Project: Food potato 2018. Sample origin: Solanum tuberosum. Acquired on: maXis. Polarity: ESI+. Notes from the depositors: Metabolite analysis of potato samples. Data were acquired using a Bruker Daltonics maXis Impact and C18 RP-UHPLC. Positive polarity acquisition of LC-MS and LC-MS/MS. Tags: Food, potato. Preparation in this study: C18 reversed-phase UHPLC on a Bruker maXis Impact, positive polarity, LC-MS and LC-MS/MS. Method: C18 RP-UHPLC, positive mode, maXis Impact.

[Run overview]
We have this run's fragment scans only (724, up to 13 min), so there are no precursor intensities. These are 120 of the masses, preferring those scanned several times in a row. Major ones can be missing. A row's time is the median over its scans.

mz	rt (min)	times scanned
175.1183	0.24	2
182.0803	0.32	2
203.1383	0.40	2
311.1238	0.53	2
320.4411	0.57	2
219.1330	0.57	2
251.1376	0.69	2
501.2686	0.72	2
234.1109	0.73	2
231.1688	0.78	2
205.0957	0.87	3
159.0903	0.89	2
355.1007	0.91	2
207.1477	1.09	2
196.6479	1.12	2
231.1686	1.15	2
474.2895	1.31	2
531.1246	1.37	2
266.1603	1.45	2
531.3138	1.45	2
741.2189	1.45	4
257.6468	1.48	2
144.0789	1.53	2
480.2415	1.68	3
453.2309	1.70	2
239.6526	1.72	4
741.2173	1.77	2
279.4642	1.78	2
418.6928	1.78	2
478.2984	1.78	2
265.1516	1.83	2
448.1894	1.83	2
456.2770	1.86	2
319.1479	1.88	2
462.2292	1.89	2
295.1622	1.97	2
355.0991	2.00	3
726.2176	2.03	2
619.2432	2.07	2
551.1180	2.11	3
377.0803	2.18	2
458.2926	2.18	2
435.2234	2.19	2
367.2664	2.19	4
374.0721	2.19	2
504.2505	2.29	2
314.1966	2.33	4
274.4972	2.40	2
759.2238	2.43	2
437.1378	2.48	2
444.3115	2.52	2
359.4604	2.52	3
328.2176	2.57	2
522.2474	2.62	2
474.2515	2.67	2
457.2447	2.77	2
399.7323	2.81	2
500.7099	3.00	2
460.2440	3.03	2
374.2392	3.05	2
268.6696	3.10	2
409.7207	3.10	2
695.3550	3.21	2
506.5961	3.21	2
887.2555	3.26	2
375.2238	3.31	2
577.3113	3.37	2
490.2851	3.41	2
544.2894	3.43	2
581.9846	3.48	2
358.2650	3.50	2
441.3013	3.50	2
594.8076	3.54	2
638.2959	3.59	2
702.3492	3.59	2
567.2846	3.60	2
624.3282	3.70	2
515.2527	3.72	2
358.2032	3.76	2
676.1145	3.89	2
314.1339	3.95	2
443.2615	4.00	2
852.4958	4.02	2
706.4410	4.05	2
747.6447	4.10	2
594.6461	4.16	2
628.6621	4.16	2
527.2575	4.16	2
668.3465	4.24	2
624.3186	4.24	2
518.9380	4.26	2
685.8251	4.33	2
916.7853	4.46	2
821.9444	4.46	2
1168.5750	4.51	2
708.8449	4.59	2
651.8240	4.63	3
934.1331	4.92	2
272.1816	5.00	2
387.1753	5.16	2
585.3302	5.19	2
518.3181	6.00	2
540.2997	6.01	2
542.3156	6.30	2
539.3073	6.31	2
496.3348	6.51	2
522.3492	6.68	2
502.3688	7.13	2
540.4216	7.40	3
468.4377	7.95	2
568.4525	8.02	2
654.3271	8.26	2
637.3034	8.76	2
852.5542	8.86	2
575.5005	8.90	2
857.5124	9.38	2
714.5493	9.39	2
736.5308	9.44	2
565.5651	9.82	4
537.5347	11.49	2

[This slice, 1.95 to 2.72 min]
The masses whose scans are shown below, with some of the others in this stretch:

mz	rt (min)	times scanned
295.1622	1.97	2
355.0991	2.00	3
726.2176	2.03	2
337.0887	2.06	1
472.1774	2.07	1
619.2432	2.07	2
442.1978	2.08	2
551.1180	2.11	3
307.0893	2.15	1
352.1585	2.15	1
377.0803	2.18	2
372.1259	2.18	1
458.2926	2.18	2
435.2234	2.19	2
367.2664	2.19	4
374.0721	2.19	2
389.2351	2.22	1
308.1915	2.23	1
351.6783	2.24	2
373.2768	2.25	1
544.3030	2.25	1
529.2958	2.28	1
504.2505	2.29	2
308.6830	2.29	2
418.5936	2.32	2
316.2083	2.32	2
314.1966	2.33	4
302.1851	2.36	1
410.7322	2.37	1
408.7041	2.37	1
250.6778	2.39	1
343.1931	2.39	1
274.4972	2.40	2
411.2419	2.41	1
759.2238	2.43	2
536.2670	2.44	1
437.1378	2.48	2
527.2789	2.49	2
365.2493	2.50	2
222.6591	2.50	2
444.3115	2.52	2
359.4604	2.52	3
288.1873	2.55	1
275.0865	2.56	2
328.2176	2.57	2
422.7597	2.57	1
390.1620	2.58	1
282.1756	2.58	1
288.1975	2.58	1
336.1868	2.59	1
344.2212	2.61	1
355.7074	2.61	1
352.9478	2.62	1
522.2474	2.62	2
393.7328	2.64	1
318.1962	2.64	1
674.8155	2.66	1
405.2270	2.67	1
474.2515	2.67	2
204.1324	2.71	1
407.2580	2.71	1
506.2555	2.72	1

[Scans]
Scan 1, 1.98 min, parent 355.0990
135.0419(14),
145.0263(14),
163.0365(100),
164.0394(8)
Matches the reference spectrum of Chlorogenic Acid. Formula C16H18O9, ion [M+H]+, structure O=C(C=Cc1ccc(O)c(O)c1)OC1CC(O)(C(=O)O)CC(O)C1O. The spectrum does not separate it from Cryptochlorogenic acid (O=C(C=Cc1ccc(O)c(O)c1)OC1C(O)CC(O)(C(=O)O)CC1O). Class: Organooxygen compounds.
Peak assignments: 135.0419 C8H7O2+ | 145.0263 C9H5O2+ | 163.0365 C9H7O3+ loss of C7H12O6

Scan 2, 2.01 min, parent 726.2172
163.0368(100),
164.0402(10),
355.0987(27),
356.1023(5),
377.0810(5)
Comes out with scan 1, and together they fit one molecule, C16H18O9, as [M+H]+ there and [2M+NH4]+ here. [2M+NH4]+ of C16H18O9; a weak lead is Chlorogenic Acid, O=C(C=Cc1ccc(O)c(O)c1)OC1CC(O)(C(=O)O)CC(O)C1O or something close to it. This ion alone may not settle the call. (p = 0.54).
Peak assignments: 163.0368 C9H7O3+ | 355.0987 C16H19O9+

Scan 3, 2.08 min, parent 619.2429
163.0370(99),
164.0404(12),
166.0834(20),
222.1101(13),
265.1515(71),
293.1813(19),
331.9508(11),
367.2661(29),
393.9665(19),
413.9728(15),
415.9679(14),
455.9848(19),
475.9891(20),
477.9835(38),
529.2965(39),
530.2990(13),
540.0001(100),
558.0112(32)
No confident formula. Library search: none.

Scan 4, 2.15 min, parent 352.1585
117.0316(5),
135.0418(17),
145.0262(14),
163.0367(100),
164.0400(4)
No confident formula. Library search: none.

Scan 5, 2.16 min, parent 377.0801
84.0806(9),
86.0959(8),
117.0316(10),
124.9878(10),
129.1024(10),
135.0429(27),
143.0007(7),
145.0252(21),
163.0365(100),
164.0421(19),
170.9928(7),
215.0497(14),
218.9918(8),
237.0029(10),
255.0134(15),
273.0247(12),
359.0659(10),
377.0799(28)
Low-mass fragments fit 86.0959 C5H12N+, 84.0806 C5H10N+. No confident formula. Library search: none.

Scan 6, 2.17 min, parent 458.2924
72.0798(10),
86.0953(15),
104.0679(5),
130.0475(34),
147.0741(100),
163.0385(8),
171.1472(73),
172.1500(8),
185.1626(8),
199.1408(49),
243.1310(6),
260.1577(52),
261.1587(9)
[M+H]+ of C21H39N5O6; a weak lead is CCC(C)C(NC(=O)C(NC(=O)C(N)C(C)C)C(C)C)C(=O)NC(CCC(N)=O)C(=O)O or something close to it. (p = 0.52).
Peak assignments: 72.0798 C4H10N+ | 86.0953 C5H12N+ | 163.0385 C9H7O3+ | 171.1472 C9H19N2O+ | 185.1626 C10H21N2O+ | 243.1310 C11H19N2O4+ | 260.1577 C11H22N3O4+ loss of C10H18N2O2

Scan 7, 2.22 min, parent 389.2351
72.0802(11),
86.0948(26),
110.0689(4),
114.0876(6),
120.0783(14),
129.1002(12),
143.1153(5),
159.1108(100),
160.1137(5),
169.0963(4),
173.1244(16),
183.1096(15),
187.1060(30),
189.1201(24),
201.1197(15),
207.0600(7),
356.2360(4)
Likely formula C17H32N4O6 ([M+H]+, ion C17H33N4O6+). (p = 0.81). Likely class: Polypeptides.
Candidates for C17H32N4O6 [M+H]+, with the chance of each: CCC(C)C(NC(=O)C(N)CO)C(=O)NC(C(=O)NC(C)C(=O)O)C(C)C 0.10 | CC(C)CC(N)C(=O)NC(CO)C(=O)NC(C(=O)NC(C)C(=O)O)C(C)C (in silico) 0.05 | CCC(C)C(N)C(=O)NC(CO)C(=O)NC(C(=O)NC(C)C(=O)O)C(C)C (in silico) 0.03 | not listed 0.82
Peak assignments: 72.0802 C4H10N+ | 86.0948 C5H12N+ | 110.0689 C5H8N3+ | 143.1153 C7H15N2O+ | 159.1108 C7H15N2O2+ | 169.0963 C8H13N2O2+ | 183.1096 C9H15N2O2+ | 187.1060 C8H15N2O3+ | 189.1201 C8H17N2O3+ | 201.1197 C9H17N2O3+ loss of C8H16N2O3 | 207.0600 C6H11N2O6+ loss of C11H22N2

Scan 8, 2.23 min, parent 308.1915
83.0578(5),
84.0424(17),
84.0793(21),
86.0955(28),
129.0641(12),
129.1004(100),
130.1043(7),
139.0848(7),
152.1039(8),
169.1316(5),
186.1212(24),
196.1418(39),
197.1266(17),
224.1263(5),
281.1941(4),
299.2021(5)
Low-mass fragments fit 86.0955 C5H12N+, 84.0793 C5H10N+. Possible markers: 86.0955 (leucine or isoleucine immonium), 84.0793 (lysine or pipecolate immonium). No confident formula. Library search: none.

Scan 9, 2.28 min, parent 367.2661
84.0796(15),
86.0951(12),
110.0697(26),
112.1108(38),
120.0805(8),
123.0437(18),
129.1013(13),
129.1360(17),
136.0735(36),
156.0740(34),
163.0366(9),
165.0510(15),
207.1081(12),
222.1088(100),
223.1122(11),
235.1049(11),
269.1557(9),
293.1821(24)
[M+H]+ of C19H34N4O3, probably NCCCNCCCCNCCCNC(=O)CCc1ccc(O)c(O)c1. (p = 0.72). Likely class: Phenols. A better scan would help confirm this.
Candidates for C19H34N4O3 [M+H]+, with the chance of each: NCCCNCCCCNCCCNC(=O)CCc1ccc(O)c(O)c1 0.72 | NCCCNCCCCN(CCCN)C(=O)CCc1ccc(O)c(O)c1 0.04 | not listed 0.24
Peak assignments: 84.0796 C5H10N+ | 86.0951 C5H12N+ | 110.0697 C5H8N3+ | 112.1108 C7H14N+ | 123.0437 C7H7O2+ (*Cc1ccc(O)c(O)c1) | 129.1360 C7H17N2+ (*CCCCNCCCN) | 156.0740 C6H10N3O2+ | 163.0366 C9H7O3+ | 293.1821 C16H25N2O3+ (*CCCCNCCCNC(=O)CCc1ccc(O)c(O)c1)

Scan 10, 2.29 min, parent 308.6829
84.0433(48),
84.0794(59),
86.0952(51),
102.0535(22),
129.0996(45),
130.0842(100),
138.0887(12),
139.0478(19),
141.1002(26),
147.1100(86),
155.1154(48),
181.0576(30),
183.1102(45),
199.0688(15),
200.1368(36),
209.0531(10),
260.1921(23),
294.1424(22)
Low-mass fragments fit 102.0535 C4H8NO2+, 86.0952 C5H12N+, 84.0794 C5H10N+. Possible markers: 86.0952 (leucine or isoleucine immonium), 84.0794 (lysine or pipecolate immonium). No confident formula. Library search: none.

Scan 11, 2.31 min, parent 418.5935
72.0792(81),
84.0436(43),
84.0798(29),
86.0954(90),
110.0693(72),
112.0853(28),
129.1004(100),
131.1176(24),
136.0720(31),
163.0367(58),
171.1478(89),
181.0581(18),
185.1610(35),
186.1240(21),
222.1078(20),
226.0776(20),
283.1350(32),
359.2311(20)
Low-mass fragments fit 86.0954 C5H12N+, 84.0798 C5H10N+, 72.0792 C4H10N+. Possible markers: 86.0954 (leucine or isoleucine immonium), 84.0798 (lysine or pipecolate immonium). No confident formula. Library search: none.

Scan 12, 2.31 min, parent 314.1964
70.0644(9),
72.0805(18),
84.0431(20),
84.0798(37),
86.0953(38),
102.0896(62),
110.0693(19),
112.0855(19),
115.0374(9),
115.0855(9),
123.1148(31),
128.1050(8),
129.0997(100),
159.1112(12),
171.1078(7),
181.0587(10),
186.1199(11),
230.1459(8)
Low-mass fragments fit 115.0855 C5H11N2O+, 86.0953 C5H12N+, 84.0798 C5H10N+, 72.0805 C4H10N+, 70.0644 C4H8N+. Possible markers: 86.0953 (leucine or isoleucine immonium), 84.0798 (lysine or pipecolate immonium). Formula candidates: C17H24N5O+, score 0.09. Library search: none.

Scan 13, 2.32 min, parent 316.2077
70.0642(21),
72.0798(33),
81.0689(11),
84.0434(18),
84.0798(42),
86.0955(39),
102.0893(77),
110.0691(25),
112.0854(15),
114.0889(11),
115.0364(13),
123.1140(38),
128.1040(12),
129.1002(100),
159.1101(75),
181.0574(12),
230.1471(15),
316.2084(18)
Likely formula C16H29NO5 ([M+H]+, ion C16H30NO5+). A better scan would help confirm this. (p = 0.81).
Candidates for C16H29NO5 [M+H]+, with the chance of each: COC(=O)CCC(=O)OCCN1C(C)(C)CC(O)CC1(C)C 0.09 | CC1(C)CC(OC(=O)CCCC(=O)O)CC(C)(C)N1CCO (in silico) 0.03 | not listed 0.88
Peak assignments: 70.0642 C4H8N+ | 72.0798 C4H10N+ | 81.0689 C6H9+ | 84.0434 C4H6NO+ | 84.0798 C5H10N+ | 86.0955 C5H12N+ | 102.0893 C5H12NO+ | 114.0889 C6H12NO+ | 115.0364 C5H7O3+ | 316.2084 C16H30NO5+ precursor

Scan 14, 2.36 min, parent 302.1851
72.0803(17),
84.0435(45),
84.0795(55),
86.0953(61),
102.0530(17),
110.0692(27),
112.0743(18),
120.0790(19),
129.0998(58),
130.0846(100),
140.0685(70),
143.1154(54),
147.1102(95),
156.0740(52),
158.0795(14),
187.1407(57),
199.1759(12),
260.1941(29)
Low-mass fragments fit 147.1102 C6H15N2O2+, 102.0530 C4H8NO2+, 86.0953 C5H12N+, 84.0795 C5H10N+, 72.0803 C4H10N+. Possible markers: 86.0953 (leucine or isoleucine immonium), 84.0795 (lysine or pipecolate immonium). Formula candidates: C17H24N3O2+, score 0.47. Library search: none.

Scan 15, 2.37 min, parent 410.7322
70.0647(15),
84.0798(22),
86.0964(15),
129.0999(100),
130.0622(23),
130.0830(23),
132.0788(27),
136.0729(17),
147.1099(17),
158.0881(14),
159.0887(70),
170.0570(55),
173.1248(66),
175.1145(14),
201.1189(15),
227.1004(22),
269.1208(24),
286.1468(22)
Low-mass fragments fit 147.1099 C6H15N2O2+, 86.0964 C5H12N+, 84.0798 C5H10N+, 70.0647 C4H8N+. Possible markers: 86.0964 (leucine or isoleucine immonium), 84.0798 (lysine or pipecolate immonium). No confident formula. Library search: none.

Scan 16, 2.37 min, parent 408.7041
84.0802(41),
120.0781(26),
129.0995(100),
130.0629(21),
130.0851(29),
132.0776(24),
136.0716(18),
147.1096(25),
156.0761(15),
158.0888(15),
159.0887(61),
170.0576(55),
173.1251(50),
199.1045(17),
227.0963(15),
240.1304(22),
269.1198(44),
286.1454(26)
Low-mass fragments fit 84.0802 C5H10N+. Possible markers: 84.0802 (lysine or pipecolate immonium). No confident formula. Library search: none.

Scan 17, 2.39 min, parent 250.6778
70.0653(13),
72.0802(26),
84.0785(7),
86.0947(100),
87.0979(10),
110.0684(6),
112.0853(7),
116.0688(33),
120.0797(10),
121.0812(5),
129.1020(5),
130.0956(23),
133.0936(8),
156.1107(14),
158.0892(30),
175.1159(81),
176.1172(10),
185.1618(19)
No confident formula. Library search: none.

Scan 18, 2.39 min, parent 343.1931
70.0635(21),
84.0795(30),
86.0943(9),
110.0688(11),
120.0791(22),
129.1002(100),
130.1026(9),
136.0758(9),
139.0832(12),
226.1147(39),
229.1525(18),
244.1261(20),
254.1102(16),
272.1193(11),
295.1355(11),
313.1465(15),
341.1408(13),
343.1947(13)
Low-mass fragments fit 86.0943 C5H12N+, 84.0795 C5H10N+, 70.0635 C4H8N+. Possible markers: 84.0795 (lysine or pipecolate immonium), 70.0635 (proline immonium). No confident formula. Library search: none.

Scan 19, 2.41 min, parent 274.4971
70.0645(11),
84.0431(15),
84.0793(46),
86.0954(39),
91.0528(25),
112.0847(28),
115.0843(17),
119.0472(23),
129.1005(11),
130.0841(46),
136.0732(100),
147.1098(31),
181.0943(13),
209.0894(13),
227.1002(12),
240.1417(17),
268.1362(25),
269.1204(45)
Low-mass fragments fit 70.0645 C4H8N+. No confident formula. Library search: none.

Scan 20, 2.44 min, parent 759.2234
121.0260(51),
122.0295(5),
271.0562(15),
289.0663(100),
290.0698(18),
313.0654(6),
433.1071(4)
Likely formula C33H42O20 ([M+H]+, ion C33H43O20+). (p = 0.99). Likely class: Flavonoids.
Peak assignments: 121.0260 C7H5O2+ | 271.0562 C15H11O5+ | 289.0663 C15H13O6+ | 433.1071 C21H21O10+

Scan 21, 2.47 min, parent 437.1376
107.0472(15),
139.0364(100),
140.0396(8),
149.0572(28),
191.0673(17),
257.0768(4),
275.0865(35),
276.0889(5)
[M+H]+ of C21H24O10: OCC1OC(Oc2cc(O)c3c(c2)OC(c2ccc(O)cc2)C(O)C3)C(O)C(O)C1O, or an isomer much like it. (p = 0.95). Likely class: Flavonoids.
Candidates for C21H24O10 [M+H]+, with the chance of each: OCC1OC(Oc2cc(O)c3c(c2)OC(c2ccc(O)cc2)C(O)C3)C(O)C(O)C1O 0.39 | epiafzelechin 3-o-beta-d-allopyranoside, OCC1OC(OC2Cc3c(O)cc(O)cc3OC2c2ccc(O)cc2)C(O)C(O)C1O 0.07 | OCC1OC(Oc2cc(O)cc3c2CC(O)C(c2ccc(O)cc2)O3)C(O)C(O)C1O 0.04 | OCC1OC(Oc2ccc(C3Oc4cc(O)cc(O)c4CC3O)cc2)C(O)C(O)C1O 0.04 | not listed 0.46
Peak assignments: 107.0472 C7H7O+ | 139.0364 C7H7O3+ | 149.0572 C9H9O2+ | 191.0673 C11H11O3+ | 257.0768 C15H13O4+ loss of C6H12O6 | 275.0865 C15H15O5+ loss of C6H10O5

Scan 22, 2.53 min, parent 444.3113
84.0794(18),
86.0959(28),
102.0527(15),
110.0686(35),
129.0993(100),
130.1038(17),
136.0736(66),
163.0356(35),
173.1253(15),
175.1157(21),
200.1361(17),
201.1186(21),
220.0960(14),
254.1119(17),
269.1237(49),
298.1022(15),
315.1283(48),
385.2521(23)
Likely formula C21H41N5O5 ([M+H]+, ion C21H42N5O5+). (p = 0.91).
Peak assignments: 84.0794 C5H10N+ | 86.0959 C5H12N+ | 200.1361 C9H18N3O2+ | 220.0960 C12H14NO3+

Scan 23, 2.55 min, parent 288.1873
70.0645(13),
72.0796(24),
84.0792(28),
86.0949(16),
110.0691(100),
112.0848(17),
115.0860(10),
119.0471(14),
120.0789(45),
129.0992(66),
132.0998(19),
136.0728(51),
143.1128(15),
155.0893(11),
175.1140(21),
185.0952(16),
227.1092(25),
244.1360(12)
Low-mass fragments fit 115.0860 C5H11N2O+, 86.0949 C5H12N+, 84.0792 C5H10N+, 72.0796 C4H10N+, 70.0645 C4H8N+. Possible markers: 86.0949 (leucine or isoleucine immonium), 84.0792 (lysine or pipecolate immonium). No confident formula. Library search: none.

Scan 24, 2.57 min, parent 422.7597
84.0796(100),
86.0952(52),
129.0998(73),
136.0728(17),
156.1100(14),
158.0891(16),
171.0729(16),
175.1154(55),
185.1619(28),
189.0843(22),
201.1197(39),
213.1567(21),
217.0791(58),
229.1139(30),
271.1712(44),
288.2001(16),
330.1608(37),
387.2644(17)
Low-mass fragments fit 86.0952 C5H12N+, 84.0796 C5H10N+. Possible markers: 86.0952 (leucine or isoleucine immonium), 84.0796 (lysine or pipecolate immonium). No confident formula. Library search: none.

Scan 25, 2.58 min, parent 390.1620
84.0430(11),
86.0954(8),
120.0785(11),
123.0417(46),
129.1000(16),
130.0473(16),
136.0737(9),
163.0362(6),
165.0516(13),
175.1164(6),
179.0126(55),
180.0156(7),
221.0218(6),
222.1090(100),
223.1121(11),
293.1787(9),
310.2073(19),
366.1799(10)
Precursor loses SO3 to 310.2073. Low-mass fragments fit 86.0954 C5H12N+. No confident formula. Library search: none.

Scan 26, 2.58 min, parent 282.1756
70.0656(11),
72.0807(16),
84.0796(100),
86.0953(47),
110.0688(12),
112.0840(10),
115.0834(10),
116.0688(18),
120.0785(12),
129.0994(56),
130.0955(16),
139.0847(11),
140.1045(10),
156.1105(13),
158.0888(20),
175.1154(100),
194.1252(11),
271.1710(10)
Low-mass fragments fit 116.0688 C5H10NO2+, 86.0953 C5H12N+, 84.0796 C5H10N+, 72.0807 C4H10N+, 70.0656 C4H8N+. Possible markers: 86.0953 (leucine or isoleucine immonium), 84.0796 (lysine or pipecolate immonium). No confident formula. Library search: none.

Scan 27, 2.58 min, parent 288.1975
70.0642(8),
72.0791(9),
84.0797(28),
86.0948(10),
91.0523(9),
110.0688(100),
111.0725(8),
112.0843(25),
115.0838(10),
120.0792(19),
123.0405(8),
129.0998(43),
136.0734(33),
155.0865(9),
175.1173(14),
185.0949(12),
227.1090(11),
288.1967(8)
Low-mass fragments fit 86.0948 C5H12N+, 84.0797 C5H10N+, 72.0791 C4H10N+, 70.0642 C4H8N+. Possible markers: 84.0797 (lysine or pipecolate immonium). No confident formula. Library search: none.

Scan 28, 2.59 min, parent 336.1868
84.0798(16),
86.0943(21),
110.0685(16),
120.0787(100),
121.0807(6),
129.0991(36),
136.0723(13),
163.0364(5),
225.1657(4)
Likely formula C17H25N3O4 ([M+H]+, ion C17H26N3O4+). (p = 0.95).
Candidates for C17H25N3O4 [M+H]+, with the chance of each: Phe-Leu-Gly, CC(C)CC(NC(=O)C(N)Cc1ccccc1)C(=O)NCC(=O)O 0.11 | Phe-Ile-Gly, CCC(C)C(NC(=O)C(N)Cc1ccccc1)C(=O)NCC(=O)O 0.10 | not listed 0.79
Peak assignments: 84.0798 C5H10N+ | 86.0943 C5H12N+

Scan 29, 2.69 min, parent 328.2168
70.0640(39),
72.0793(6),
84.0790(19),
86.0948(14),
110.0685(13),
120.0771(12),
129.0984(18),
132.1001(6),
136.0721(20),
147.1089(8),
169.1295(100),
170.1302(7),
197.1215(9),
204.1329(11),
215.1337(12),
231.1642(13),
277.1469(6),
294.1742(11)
Likely formula C16H29N3O4 ([M+H]+, ion C16H30N3O4+).

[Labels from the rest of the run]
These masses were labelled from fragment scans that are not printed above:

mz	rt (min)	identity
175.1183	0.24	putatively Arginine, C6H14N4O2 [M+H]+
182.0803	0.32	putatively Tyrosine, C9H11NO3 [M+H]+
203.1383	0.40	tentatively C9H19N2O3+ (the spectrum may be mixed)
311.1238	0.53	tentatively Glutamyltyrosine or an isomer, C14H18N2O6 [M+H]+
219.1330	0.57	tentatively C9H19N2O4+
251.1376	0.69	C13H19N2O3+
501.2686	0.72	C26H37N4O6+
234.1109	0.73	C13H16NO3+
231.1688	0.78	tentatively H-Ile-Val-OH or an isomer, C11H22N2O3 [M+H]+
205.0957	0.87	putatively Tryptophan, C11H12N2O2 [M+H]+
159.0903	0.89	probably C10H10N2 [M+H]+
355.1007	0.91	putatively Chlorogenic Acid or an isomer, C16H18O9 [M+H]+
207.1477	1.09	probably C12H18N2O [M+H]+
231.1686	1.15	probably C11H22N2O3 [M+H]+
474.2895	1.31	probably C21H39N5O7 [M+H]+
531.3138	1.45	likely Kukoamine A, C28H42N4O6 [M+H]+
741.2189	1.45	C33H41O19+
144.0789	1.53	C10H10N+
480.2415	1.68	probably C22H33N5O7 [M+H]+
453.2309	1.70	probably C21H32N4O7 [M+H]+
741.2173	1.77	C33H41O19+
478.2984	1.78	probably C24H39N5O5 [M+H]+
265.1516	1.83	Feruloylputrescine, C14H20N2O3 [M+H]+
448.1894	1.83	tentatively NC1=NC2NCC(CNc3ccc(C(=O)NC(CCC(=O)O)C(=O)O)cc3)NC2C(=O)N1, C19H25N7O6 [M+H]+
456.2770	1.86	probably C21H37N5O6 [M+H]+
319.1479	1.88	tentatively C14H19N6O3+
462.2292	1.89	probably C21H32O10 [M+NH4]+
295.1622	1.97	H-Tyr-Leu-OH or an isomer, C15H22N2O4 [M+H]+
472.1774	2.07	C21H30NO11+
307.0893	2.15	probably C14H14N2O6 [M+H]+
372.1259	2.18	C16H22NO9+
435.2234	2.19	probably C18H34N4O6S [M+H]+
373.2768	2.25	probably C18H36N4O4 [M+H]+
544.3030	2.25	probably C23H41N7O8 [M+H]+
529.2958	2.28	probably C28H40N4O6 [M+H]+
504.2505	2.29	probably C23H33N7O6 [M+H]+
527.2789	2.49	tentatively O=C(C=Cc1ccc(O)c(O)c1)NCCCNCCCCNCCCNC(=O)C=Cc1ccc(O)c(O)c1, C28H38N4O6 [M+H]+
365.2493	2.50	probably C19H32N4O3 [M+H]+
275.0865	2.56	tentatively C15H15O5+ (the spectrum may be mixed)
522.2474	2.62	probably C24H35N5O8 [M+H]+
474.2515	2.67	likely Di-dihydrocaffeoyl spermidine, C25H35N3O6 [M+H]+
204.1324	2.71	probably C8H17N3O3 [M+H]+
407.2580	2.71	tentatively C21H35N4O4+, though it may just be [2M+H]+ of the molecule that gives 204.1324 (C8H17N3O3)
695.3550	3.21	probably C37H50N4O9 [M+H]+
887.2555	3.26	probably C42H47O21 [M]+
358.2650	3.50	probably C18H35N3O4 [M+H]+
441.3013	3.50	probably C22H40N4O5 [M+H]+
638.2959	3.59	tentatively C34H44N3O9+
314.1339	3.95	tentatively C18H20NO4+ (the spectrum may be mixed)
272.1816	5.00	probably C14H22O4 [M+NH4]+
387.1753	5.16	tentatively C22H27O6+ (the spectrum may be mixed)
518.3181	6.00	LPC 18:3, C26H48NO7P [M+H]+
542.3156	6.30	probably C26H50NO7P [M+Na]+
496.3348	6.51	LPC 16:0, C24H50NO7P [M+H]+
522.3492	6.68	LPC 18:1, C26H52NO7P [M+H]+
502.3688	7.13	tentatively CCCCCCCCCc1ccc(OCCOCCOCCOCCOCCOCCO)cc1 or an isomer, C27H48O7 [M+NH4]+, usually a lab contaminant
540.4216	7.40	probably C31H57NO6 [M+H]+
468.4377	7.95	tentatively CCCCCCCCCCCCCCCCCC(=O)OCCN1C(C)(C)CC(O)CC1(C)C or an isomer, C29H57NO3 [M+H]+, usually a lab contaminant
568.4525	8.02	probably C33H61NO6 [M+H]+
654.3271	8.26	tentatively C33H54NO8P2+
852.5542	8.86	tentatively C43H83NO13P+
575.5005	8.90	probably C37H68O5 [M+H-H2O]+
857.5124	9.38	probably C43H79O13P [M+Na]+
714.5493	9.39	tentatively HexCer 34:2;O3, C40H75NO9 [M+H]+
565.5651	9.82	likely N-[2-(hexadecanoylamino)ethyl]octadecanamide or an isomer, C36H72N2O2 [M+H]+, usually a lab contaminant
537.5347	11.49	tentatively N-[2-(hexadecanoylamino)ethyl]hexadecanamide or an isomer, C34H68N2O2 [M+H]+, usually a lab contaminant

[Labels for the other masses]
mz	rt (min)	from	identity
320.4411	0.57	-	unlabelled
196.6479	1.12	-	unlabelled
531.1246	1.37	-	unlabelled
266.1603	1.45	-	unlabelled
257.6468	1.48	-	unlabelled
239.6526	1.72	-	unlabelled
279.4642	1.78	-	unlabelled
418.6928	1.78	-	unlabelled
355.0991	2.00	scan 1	putatively Chlorogenic Acid or an isomer, C16H18O9 [M+H]+
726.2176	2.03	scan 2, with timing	probably [2M+NH4]+ of the molecule that gives 355.0991 (putatively Chlorogenic Acid or an isomer)
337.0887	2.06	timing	probably [M+H-H2O]+ of the molecule that gives 355.0991 (putatively Chlorogenic Acid or an isomer)
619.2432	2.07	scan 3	unlabelled
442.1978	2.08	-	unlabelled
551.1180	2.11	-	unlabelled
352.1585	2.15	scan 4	unlabelled
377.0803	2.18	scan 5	unlabelled
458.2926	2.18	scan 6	tentatively CCC(C)C(NC(=O)C(NC(=O)C(N)C(C)C)C(C)C)C(=O)NC(CCC(N)=O)C(=O)O or an isomer, C21H39N5O6 [M+H]+
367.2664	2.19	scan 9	likely NCCCNCCCCNCCCNC(=O)CCc1ccc(O)c(O)c1, C19H34N4O3 [M+H]+
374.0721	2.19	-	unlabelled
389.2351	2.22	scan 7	probably C17H32N4O6 [M+H]+
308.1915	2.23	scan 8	unlabelled
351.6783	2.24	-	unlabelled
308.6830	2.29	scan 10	unlabelled
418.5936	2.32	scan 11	unlabelled
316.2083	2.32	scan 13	probably C16H29NO5 [M+H]+
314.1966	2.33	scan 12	unlabelled
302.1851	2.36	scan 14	unlabelled
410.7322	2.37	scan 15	unlabelled
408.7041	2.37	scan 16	unlabelled
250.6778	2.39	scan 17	unlabelled
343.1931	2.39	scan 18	unlabelled
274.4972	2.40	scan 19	unlabelled
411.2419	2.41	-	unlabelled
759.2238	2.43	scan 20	probably C33H42O20 [M+H]+
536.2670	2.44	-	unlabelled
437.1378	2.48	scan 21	OCC1OC(Oc2cc(O)c3c(c2)OC(c2ccc(O)cc2)C(O)C3)C(O)C(O)C1O or an isomer, C21H24O10 [M+H]+
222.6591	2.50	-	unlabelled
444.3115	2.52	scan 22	probably C21H41N5O5 [M+H]+
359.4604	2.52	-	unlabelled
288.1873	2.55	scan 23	unlabelled
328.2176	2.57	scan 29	probably C16H29N3O4 [M+H]+
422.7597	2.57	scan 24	unlabelled
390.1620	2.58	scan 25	unlabelled
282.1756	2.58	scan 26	unlabelled
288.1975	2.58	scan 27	unlabelled
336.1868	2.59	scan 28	probably C17H25N3O4 [M+H]+
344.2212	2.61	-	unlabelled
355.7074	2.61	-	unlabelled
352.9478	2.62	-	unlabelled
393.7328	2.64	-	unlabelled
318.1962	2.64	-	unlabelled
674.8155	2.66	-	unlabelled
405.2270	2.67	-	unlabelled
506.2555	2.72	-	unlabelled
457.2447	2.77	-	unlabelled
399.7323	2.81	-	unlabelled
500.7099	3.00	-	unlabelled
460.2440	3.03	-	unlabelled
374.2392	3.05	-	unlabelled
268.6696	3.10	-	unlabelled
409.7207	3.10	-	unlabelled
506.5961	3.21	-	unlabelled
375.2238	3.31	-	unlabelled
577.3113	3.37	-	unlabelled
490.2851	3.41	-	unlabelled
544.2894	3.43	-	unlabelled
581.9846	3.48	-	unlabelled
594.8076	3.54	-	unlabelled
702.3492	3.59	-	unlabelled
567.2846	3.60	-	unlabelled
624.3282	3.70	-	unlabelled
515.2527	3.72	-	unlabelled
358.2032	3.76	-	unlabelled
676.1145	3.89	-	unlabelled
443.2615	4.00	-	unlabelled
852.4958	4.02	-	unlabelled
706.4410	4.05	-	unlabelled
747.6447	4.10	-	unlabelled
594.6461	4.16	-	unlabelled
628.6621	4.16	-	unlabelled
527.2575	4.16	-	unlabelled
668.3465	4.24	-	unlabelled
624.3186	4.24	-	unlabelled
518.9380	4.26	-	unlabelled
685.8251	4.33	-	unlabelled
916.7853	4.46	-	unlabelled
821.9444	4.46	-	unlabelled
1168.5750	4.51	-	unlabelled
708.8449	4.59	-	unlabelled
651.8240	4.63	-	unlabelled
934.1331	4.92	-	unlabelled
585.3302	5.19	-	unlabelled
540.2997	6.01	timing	probably [M+Na]+ of the molecule that gives 518.3181 (LPC 18:3)
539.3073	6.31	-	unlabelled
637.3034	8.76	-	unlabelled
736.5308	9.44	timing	probably [M+Na]+ of the molecule that gives 714.5493 (tentatively HexCer 34:2;O3)

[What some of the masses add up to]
- At 2.00 min, 3 masses probably come from one molecule, putatively Chlorogenic Acid or an isomer (C16H18O9): 355.0991 [M+H]+, 337.0887 [M+H-H2O]+ and 726.2176 [2M+NH4]+.
- At 6.00 min, 2 masses probably come from one molecule, LPC 18:3 (C26H48NO7P): 518.3181 [M+H]+ and 540.2997 [M+Na]+.
- At 9.39 min, 2 masses probably come from one molecule, tentatively HexCer 34:2;O3 (C40H75NO9): 714.5493 [M+H]+ and 736.5308 [M+Na]+.